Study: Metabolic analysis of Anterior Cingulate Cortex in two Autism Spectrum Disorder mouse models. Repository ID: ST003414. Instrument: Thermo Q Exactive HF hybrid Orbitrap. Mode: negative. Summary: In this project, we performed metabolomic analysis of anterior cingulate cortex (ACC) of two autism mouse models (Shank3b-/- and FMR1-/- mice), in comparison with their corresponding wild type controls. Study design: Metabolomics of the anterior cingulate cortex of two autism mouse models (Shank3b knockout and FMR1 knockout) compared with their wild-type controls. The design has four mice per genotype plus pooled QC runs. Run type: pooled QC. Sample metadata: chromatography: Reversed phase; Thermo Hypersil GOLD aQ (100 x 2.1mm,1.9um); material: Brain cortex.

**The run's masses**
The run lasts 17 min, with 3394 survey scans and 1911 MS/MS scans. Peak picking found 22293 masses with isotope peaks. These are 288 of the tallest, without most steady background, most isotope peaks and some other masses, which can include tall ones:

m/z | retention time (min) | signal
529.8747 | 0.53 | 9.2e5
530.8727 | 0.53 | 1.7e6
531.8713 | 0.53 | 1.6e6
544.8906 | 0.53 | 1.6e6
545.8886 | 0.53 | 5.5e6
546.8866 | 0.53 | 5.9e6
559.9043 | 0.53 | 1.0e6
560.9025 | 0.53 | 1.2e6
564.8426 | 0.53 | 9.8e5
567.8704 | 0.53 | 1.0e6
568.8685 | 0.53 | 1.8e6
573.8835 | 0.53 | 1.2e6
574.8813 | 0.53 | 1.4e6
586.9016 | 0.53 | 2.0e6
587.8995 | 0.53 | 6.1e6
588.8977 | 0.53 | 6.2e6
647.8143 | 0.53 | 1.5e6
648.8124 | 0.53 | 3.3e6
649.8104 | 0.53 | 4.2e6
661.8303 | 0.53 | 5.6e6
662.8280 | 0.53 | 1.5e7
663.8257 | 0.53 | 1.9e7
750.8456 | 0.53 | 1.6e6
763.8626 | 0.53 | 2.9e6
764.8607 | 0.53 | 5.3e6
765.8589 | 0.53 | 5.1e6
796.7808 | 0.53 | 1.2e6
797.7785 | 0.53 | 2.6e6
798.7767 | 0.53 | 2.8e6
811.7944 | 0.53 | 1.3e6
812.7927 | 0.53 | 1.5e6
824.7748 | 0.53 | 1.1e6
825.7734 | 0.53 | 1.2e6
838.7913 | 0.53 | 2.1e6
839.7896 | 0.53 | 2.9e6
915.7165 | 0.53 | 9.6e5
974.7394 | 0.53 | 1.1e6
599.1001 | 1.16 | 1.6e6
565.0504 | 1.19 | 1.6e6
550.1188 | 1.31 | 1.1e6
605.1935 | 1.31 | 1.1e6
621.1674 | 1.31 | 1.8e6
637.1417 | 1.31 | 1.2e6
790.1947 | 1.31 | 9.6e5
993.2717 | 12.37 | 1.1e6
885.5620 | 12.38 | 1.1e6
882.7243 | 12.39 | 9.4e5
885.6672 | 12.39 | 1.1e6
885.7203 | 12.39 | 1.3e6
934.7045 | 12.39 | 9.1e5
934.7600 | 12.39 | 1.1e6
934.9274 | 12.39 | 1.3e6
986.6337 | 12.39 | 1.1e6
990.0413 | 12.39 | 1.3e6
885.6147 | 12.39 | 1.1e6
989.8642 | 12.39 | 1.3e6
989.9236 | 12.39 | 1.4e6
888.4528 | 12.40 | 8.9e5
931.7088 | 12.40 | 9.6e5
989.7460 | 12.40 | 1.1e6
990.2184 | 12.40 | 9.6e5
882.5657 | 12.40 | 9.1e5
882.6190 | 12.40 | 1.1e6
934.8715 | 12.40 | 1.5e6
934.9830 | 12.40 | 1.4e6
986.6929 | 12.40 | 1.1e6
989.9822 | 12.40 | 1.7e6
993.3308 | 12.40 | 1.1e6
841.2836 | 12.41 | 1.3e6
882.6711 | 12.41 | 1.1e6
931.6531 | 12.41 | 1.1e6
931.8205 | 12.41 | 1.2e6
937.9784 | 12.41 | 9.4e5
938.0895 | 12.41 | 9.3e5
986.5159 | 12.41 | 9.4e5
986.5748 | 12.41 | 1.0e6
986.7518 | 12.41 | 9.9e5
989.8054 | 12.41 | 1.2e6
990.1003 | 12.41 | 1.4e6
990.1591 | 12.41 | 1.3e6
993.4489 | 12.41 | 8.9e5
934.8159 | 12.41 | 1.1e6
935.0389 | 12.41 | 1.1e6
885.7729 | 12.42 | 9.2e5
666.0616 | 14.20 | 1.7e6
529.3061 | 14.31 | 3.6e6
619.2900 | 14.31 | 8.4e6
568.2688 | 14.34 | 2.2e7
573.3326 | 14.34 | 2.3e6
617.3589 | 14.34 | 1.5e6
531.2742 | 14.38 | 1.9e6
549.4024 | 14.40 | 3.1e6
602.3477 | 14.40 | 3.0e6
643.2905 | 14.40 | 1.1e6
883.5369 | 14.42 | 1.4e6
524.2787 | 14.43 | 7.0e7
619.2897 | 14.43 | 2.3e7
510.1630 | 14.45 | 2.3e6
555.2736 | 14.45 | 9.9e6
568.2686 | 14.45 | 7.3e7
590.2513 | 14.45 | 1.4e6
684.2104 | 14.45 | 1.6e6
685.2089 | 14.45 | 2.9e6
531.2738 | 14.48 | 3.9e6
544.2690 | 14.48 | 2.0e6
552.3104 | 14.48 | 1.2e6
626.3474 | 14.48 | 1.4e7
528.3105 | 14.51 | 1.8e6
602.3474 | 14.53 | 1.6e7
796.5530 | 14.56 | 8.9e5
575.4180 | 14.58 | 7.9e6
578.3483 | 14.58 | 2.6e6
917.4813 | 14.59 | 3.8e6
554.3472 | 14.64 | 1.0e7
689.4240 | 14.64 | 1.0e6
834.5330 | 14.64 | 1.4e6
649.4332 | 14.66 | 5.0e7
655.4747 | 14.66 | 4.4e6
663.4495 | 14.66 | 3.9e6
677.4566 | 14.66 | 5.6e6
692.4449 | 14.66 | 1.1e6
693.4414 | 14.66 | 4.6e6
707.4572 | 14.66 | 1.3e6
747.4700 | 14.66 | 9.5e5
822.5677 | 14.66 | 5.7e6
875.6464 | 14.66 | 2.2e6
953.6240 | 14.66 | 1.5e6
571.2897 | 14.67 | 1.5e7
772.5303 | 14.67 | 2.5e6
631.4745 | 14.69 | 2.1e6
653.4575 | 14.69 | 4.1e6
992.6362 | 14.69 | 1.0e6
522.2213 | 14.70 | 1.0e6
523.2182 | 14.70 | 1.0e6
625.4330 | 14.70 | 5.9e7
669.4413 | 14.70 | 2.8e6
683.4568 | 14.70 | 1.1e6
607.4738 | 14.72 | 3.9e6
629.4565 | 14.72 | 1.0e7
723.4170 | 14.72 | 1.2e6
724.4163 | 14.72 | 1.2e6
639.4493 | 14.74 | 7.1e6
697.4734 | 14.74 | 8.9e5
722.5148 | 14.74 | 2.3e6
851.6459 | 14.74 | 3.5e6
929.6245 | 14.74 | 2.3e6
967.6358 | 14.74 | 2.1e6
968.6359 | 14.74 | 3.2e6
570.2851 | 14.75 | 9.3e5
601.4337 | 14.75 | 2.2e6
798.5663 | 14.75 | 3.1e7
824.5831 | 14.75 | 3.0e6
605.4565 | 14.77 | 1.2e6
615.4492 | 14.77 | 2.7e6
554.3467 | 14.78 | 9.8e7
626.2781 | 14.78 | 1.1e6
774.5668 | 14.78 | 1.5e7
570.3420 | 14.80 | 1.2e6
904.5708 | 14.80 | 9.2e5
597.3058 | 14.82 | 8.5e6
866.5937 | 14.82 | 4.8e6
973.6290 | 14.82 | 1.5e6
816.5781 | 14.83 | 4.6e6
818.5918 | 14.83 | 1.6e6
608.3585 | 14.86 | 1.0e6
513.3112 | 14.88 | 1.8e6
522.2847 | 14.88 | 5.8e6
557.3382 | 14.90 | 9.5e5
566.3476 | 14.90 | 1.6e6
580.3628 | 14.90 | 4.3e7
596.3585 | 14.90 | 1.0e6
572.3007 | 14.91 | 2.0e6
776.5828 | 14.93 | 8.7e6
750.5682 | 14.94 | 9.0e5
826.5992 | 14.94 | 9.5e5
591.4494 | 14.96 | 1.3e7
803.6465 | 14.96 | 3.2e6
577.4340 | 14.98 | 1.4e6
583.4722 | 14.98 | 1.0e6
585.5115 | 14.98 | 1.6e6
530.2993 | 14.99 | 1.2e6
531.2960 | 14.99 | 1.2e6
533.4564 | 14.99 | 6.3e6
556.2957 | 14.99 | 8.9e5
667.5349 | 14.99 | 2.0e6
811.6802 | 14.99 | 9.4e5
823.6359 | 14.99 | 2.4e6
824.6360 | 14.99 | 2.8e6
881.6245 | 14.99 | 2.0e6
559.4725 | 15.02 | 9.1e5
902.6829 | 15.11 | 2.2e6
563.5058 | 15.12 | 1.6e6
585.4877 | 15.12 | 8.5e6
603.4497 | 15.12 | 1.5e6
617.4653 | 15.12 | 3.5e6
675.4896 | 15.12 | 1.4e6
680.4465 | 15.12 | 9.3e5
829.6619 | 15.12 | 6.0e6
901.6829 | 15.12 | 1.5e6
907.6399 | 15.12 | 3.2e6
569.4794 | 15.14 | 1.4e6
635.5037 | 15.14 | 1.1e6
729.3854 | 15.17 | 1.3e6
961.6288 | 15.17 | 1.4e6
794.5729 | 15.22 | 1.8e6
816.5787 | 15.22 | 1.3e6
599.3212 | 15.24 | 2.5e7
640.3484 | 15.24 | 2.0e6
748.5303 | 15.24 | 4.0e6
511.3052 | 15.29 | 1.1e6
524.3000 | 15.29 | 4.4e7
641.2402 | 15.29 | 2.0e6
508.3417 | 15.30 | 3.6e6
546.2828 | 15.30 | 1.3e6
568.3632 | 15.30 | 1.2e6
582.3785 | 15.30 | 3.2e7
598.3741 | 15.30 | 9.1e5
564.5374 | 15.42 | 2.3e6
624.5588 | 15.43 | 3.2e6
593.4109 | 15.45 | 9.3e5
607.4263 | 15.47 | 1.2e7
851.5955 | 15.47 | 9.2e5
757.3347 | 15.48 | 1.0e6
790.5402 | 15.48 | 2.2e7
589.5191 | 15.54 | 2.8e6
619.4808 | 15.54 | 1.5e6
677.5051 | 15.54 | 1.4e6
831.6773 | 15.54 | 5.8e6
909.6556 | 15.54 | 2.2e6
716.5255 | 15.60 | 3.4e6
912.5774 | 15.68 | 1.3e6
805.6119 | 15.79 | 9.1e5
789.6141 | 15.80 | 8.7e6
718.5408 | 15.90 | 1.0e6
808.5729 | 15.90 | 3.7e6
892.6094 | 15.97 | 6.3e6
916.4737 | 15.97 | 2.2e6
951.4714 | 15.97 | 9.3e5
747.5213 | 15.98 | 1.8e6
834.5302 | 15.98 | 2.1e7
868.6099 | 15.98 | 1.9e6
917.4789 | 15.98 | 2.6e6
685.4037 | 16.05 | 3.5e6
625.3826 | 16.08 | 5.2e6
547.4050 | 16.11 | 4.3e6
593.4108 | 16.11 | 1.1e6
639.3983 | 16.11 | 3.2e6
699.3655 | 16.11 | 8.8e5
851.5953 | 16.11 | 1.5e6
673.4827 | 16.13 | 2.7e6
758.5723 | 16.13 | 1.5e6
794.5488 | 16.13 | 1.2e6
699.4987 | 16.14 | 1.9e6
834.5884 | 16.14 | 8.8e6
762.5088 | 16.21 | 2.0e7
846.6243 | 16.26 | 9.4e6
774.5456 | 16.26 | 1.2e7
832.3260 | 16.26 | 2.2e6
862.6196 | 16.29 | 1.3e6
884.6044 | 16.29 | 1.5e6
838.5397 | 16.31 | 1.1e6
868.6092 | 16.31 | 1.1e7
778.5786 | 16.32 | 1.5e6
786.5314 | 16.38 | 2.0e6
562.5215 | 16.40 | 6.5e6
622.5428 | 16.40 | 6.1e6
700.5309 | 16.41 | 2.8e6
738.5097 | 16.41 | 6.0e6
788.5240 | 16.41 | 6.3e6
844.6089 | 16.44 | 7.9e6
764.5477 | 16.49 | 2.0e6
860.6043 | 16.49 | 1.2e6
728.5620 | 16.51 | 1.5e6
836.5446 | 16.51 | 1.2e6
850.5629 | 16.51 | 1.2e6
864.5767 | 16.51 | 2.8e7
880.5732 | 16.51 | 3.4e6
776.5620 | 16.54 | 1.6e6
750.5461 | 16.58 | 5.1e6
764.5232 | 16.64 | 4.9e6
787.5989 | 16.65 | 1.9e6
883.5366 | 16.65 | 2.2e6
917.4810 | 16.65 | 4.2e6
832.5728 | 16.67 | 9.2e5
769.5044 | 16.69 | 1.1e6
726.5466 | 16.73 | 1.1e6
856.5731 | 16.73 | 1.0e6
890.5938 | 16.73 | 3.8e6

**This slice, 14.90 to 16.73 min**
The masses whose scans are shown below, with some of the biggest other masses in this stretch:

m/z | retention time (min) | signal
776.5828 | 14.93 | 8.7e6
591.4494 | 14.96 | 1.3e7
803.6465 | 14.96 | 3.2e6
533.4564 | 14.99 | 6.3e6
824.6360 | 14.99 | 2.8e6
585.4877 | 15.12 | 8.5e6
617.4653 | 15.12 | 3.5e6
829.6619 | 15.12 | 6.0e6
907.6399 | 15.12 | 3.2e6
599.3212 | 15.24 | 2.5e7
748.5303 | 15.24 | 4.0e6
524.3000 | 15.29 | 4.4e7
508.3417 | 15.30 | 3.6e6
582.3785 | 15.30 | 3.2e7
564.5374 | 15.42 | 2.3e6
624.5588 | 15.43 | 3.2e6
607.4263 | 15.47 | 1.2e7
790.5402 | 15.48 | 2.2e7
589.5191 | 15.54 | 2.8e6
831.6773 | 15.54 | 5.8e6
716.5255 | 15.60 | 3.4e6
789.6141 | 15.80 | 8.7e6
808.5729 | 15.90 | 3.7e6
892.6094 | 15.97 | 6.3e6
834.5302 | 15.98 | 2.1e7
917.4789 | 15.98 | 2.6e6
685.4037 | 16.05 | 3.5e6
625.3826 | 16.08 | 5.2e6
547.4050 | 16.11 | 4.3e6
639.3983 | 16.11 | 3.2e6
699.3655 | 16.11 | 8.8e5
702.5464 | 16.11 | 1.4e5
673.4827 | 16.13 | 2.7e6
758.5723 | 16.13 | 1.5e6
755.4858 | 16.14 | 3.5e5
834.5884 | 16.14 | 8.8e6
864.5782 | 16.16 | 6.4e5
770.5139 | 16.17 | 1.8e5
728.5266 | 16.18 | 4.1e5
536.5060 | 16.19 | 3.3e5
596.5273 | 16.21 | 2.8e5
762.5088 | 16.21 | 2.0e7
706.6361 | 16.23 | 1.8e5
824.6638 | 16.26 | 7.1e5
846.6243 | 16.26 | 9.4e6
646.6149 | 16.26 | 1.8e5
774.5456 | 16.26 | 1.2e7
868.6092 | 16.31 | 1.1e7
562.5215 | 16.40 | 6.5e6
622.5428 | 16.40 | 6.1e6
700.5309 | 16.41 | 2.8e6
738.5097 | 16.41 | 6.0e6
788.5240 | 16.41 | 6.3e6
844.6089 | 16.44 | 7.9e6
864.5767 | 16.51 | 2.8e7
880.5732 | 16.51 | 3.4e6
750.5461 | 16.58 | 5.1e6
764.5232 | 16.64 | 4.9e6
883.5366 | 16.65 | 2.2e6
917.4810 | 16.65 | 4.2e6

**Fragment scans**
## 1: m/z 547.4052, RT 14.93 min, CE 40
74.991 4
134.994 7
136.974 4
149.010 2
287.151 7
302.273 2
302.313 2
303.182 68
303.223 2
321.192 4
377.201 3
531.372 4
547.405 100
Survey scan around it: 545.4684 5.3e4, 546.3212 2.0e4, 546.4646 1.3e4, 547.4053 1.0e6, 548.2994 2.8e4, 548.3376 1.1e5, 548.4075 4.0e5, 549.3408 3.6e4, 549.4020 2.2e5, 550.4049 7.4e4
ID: Formula candidates: C30H59O6S-, score 0.45.

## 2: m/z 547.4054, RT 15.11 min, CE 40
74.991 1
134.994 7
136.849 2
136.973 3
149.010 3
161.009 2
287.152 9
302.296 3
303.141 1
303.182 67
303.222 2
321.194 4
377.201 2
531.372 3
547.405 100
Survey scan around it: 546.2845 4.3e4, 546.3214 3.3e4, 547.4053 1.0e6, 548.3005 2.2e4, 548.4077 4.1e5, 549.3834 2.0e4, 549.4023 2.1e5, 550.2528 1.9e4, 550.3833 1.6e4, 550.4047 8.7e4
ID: Formula candidates: C30H59O6S-, score 0.49.

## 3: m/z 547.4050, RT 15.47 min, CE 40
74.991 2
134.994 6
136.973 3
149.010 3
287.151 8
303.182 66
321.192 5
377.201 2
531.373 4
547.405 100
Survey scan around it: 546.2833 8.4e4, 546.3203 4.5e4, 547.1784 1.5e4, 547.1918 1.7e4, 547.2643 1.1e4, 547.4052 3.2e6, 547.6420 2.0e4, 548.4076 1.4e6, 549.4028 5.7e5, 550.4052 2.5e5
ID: Formula candidates: C30H59O6S-, score 0.68. If right, neutral C30H60O6S, [M-H]-. If C30H59O6S-: peaks explained: 531.373 C29H55O6S-, 303.182 C15H27O6-, 287.151 C14H23O6-, 149.010 C4H5O6-, 134.994 C3H3O6-.

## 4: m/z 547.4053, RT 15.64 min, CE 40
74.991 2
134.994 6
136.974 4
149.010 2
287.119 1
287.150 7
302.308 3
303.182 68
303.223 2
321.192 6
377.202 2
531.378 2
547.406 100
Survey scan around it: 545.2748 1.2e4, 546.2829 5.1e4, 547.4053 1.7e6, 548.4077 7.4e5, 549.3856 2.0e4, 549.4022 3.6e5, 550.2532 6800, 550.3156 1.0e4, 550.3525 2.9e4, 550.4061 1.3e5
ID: Formula candidates: C30H59O6S-, score 0.52. If right, neutral C30H60O6S, [M-H]-. If C30H59O6S-: assigned product ions: 303.182 C15H27O6-, 287.150 C14H23O6-, 134.994 C3H3O6-.

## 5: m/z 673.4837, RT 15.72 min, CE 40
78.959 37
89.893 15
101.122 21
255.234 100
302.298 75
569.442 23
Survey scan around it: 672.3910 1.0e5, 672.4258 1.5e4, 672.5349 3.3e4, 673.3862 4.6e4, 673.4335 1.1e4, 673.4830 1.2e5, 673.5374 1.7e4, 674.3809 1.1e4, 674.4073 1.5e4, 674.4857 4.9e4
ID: Best ion formula, uncertain: C37H70O8P-. Estimated probability 0.63.
Annotated peaks: m/z 302.298 C22H38-•; m/z 255.234 C16H31O2-; m/z 78.959 O3P-

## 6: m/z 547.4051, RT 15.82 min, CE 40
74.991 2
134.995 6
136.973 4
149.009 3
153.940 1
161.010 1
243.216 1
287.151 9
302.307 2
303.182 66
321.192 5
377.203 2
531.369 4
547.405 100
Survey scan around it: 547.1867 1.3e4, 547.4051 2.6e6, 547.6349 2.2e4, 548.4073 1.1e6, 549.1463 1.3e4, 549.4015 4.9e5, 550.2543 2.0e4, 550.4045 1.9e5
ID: Formula candidates: C30H59O6S-, score 0.52. If right, neutral C30H60O6S, [M-H]-. If C30H59O6S-: fragment formulas: 303.182 C15H27O6-, 287.151 C14H23O6-, 149.009 C4H5O6-, 134.995 C3H3O6-.

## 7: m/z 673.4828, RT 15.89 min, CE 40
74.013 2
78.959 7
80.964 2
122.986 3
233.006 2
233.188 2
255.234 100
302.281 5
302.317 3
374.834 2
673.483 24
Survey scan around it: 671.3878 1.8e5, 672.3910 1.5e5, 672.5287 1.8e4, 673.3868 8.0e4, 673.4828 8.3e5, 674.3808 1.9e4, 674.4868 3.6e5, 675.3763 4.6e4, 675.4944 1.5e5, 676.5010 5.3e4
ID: Ion C37H70O8P-, likely [M-H]- of C37H71O8P; structure open. Estimated probability 0.96.
Annotated peaks: m/z 673.483 precursor; m/z 255.234 C16H31O2-; m/z 78.959 O3P-

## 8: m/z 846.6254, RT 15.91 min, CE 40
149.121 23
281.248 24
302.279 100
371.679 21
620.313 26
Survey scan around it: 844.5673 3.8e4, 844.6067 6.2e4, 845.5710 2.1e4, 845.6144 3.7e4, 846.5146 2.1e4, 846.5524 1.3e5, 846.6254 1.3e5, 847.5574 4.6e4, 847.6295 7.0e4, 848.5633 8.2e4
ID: Best ion formula, uncertain: C46H89NO10P-. Some main peaks are unassigned, so the spectrum may be mixed. The spectrum may be mixed.

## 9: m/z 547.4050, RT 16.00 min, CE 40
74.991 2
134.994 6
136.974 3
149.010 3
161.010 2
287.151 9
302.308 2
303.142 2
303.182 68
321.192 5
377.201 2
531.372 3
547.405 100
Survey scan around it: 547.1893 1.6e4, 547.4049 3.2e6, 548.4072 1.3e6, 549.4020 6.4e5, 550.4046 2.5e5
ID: Formula candidates: C30H59O6S-, score 0.52. If right, neutral C30H60O6S, [M-H]-. If C30H59O6S-: fragment formulas: 531.372 C29H55O6S-, 303.182 C15H27O6-, 287.151 C14H23O6-, 149.010 C4H5O6-, 134.994 C3H3O6-.

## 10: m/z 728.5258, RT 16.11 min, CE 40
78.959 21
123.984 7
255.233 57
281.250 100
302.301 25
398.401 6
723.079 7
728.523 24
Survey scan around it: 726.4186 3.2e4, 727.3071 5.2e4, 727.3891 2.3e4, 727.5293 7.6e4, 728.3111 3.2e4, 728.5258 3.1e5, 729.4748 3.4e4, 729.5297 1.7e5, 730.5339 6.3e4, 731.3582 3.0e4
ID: Ion C40H75NO8P-, likely [M-H]- of C40H76NO8P; structure open. Estimated probability 0.70.
Candidates for C40H76NO8P [M-H]-, with the chance of each: 0.11 PE-NMe(18:2(9Z,12Z)/16:0), CCCCCC=CCC=CCCCCCCCC(=O)OCC(COP(=O)(O)OCCNC)OC(=O)CCCCCCCCCCCCCCC; 0.09 PE-NMe(16:0/18:2(9Z,12Z)), CCCCCC=CCC=CCCCCCCCC(=O)OC(COC(=O)CCCCCCCCCCCCCCC)COP(=O)(O)OCCNC; 0.80 not listed
Annotated peaks: m/z 728.523 precursor; m/z 398.401 C25H52NO2-; m/z 281.250 C18H33O2-; m/z 255.233 C16H31O2-; m/z 78.959 O3P-

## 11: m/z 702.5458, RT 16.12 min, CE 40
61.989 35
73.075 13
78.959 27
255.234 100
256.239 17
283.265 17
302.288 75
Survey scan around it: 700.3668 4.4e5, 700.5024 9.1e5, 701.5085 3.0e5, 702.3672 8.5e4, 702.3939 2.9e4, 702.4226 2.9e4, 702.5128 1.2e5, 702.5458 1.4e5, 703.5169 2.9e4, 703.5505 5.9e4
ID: Ion formula C39H77NO7P-; adduct and structure open. Estimated probability 0.96.
Annotated peaks: m/z 283.265 C18H35O2-; m/z 255.234 C16H31O2-; m/z 78.959 O3P-

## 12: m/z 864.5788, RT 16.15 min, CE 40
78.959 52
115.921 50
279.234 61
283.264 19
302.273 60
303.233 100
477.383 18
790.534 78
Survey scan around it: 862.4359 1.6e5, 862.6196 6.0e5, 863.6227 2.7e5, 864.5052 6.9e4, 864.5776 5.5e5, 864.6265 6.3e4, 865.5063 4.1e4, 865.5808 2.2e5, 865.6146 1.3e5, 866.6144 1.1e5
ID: Ion C48H83NO10P-, likely [M+CH3COO]- of C46H80NO8P; structure open. Estimated probability 0.77.
Annotated peaks: m/z 477.383 C29H51NO4-•; m/z 303.233 C20H31O2-; m/z 283.264 C18H35O2-; m/z 279.234 C18H31O2-; m/z 78.959 O3P-

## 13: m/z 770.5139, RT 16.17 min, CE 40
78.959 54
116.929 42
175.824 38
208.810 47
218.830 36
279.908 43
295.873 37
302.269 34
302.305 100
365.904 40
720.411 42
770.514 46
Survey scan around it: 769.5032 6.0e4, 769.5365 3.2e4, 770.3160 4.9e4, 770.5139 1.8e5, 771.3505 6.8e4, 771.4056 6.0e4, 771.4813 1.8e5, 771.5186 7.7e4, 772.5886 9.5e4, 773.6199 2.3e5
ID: Best ion formula, uncertain: C45H73NO7P-. Another ion of the same compound would help confirm this. Some main peaks are unassigned, so the spectrum may be mixed.

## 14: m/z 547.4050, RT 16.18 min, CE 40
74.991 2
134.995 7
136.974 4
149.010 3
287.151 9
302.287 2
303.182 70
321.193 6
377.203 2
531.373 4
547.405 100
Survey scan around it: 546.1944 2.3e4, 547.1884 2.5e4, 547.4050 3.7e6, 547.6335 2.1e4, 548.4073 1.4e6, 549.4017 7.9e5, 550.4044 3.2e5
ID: Formula candidates: C30H59O6S-, score 0.51. If right, neutral C30H60O6S, [M-H]-. If C30H59O6S-: fragments: 531.373 C29H55O6S-, 303.182 C15H27O6-, 287.151 C14H23O6-, 149.010 C4H5O6-, 134.995 C3H3O6-.

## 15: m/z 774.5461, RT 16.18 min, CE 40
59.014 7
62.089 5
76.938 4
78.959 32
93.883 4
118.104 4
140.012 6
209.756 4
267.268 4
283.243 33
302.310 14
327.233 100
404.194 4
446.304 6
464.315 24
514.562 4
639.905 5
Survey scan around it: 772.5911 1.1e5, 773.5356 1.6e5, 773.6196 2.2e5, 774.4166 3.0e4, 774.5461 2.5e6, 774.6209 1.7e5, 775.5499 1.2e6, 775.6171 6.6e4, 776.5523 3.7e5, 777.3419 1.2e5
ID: A weak lead: PE O-40:7, C45H78NO7P, [M-H]-. Estimated probability 0.57.
Annotated peaks: m/z 464.315 C23H47NO6P-; m/z 446.304 C23H45NO5P-; m/z 327.233 C22H31O2-; m/z 283.243 C21H31-; m/z 140.012 C2H7NO4P-; m/z 78.959 O3P-; m/z 59.014 C2H3O2-

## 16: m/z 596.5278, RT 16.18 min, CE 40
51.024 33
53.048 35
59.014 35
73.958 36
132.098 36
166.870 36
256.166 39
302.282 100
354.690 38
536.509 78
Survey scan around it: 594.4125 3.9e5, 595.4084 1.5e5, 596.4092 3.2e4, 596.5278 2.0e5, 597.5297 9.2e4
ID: Best ion formula, uncertain: C36H70NO5-.

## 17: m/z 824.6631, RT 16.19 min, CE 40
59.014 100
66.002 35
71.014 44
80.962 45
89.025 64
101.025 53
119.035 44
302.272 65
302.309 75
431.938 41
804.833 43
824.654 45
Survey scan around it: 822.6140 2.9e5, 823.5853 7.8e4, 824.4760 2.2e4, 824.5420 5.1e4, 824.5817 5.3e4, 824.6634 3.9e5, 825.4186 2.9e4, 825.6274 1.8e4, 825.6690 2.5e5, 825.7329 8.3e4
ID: A weak lead: HexCer 42:2;O3, C48H91NO9, [M-H]-. A better scan would help confirm this. Estimated probability 0.66.
Annotated peaks: m/z 119.035 C4H7O4-; m/z 101.025 C4H5O3-; m/z 89.025 C3H5O3-; m/z 71.014 C3H3O2-; m/z 59.014 C2H3O2-

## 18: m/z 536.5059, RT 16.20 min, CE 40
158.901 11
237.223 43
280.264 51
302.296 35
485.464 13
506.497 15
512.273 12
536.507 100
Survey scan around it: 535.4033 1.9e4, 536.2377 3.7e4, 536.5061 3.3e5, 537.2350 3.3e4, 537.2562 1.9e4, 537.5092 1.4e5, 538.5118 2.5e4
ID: Ion formula C34H66NO3-; adduct and structure open.

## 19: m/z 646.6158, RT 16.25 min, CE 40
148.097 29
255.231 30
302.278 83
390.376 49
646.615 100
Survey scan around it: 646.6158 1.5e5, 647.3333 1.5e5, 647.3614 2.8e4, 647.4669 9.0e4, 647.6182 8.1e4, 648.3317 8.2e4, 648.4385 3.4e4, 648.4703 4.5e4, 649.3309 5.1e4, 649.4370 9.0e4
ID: Best ion formula, uncertain: C42H80NO3-. The spectrum may be mixed.

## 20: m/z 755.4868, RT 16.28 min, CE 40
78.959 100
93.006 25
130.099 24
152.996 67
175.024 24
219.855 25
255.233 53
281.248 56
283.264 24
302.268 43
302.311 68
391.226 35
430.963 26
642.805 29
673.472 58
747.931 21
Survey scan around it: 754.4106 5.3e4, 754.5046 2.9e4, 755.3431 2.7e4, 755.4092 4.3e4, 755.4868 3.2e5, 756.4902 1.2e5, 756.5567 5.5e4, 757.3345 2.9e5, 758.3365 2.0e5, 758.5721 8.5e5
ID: This mass peaks at the same time as that of scan 7, and together they fit one molecule, C37H71O8P, as [M-H]- there and [M-H+CH3COONa]- here. Going by this scan only: Best ion formula, uncertain: C41H72O10P-. A better scan would help confirm this. Estimated probability 0.70.
Annotated peaks: m/z 391.226 C19H36O6P-; m/z 255.233 C16H31O2-; m/z 175.024 C6H7O6-; m/z 152.996 C3H6O5P-; m/z 78.959 O3P-

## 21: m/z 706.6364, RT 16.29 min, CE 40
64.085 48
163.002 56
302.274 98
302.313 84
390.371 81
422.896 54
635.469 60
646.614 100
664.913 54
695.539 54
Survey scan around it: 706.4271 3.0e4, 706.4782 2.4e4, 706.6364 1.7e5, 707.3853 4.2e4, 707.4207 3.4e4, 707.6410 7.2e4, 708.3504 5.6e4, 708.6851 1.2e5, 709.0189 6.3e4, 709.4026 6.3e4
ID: Ion C44H84NO5-, likely [M+CH3COO]- of C42H81NO3; structure open. Some main peaks are unassigned, so the spectrum may be mixed.

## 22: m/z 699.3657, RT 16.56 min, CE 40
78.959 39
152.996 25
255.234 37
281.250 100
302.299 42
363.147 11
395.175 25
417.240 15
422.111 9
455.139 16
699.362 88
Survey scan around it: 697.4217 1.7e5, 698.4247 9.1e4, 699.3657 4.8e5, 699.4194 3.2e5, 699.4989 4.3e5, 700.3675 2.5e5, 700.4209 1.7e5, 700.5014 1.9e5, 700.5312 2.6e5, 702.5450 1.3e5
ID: Formula candidates: C38H51F3N4O3P-, score 0.17. The spectrum may be mixed.

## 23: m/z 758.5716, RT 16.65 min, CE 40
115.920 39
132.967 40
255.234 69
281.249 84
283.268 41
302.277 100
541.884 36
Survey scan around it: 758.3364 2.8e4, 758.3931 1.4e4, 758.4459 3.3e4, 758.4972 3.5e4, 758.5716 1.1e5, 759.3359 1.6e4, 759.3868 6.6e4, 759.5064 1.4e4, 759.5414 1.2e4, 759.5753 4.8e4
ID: Ion formula C42H81NO8P-; adduct and structure open. The spectrum may be mixed.

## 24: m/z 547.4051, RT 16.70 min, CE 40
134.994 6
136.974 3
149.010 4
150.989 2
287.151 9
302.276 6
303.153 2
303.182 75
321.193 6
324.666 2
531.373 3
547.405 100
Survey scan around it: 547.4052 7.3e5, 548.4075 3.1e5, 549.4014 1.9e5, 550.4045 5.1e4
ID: Formula candidates: C30H59O6S-, score 0.39.

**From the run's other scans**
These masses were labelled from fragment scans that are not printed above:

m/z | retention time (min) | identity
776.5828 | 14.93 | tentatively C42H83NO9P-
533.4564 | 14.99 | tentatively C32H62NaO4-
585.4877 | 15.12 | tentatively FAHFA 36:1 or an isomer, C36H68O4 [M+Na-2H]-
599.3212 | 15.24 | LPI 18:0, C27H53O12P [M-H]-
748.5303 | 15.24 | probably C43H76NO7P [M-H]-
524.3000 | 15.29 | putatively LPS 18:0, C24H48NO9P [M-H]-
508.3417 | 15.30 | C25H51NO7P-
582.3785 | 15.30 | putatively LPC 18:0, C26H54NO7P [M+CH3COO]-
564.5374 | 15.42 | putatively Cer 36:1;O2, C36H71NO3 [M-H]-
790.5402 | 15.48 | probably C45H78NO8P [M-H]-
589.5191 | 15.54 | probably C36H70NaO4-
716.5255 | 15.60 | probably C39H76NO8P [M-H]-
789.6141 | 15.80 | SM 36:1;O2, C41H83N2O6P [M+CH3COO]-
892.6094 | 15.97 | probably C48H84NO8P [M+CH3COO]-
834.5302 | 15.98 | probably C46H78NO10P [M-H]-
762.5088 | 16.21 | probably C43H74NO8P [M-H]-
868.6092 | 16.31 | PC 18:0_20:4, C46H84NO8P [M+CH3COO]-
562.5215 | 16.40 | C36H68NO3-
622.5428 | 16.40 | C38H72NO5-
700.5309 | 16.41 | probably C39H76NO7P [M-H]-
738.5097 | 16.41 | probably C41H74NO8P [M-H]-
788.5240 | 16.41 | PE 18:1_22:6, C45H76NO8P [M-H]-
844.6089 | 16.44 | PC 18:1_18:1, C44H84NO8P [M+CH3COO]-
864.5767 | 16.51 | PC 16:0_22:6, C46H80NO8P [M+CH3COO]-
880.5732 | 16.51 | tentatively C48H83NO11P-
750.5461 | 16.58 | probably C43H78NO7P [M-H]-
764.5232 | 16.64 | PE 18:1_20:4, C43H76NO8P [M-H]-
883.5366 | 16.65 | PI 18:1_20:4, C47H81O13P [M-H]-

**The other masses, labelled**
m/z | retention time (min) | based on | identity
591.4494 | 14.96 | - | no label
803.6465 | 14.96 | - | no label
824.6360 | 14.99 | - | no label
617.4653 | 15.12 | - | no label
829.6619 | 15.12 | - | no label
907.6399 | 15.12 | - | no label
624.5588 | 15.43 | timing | probably [M+CH3COO]- of the molecule that gives 564.5374 (putatively Cer 36:1;O2)
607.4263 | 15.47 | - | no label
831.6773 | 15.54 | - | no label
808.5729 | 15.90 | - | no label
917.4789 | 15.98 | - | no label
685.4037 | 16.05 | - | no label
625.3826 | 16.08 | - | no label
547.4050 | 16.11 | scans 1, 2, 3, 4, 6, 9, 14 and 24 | no label
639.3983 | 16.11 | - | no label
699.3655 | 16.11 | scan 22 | no label
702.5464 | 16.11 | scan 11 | C39H77NO7P-
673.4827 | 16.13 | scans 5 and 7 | probably C37H71O8P [M-H]-
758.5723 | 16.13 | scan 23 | probably C42H81NO8P- (the spectrum may be mixed)
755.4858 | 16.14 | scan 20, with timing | tentatively C41H72O10P-, though it may just be [M-H+CH3COONa]- of the molecule that gives 673.4827 (C37H71O8P)
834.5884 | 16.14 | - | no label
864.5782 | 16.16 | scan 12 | probably C46H80NO8P [M+CH3COO]-
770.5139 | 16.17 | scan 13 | tentatively C45H73NO7P- (the spectrum may be mixed)
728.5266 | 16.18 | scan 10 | probably C40H76NO8P [M-H]-
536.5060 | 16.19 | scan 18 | probably C34H66NO3-
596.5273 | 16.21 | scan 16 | tentatively C36H70NO5-
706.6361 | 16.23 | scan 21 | probably C42H81NO3 [M+CH3COO]- (the spectrum may be mixed)
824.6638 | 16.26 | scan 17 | tentatively HexCer 42:2;O3, C48H91NO9 [M-H]-
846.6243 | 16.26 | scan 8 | tentatively C46H89NO10P- (the spectrum may be mixed)
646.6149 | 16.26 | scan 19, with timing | probably [M-H]- of the molecule that gives 706.6361 (C42H81NO3)
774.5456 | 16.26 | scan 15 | tentatively PE O-40:7, C45H78NO7P [M-H]-
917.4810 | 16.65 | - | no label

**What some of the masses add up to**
- At 15.42 min, 2 masses probably come from one molecule, putatively Cer 36:1;O2 (C36H71NO3): 564.5374 [M-H]- and 624.5588 [M+CH3COO]-.
- At 16.23 min, 2 masses probably come from one molecule, C42H81NO3: 706.6361 [M+CH3COO]- and 646.6149 [M-H]-.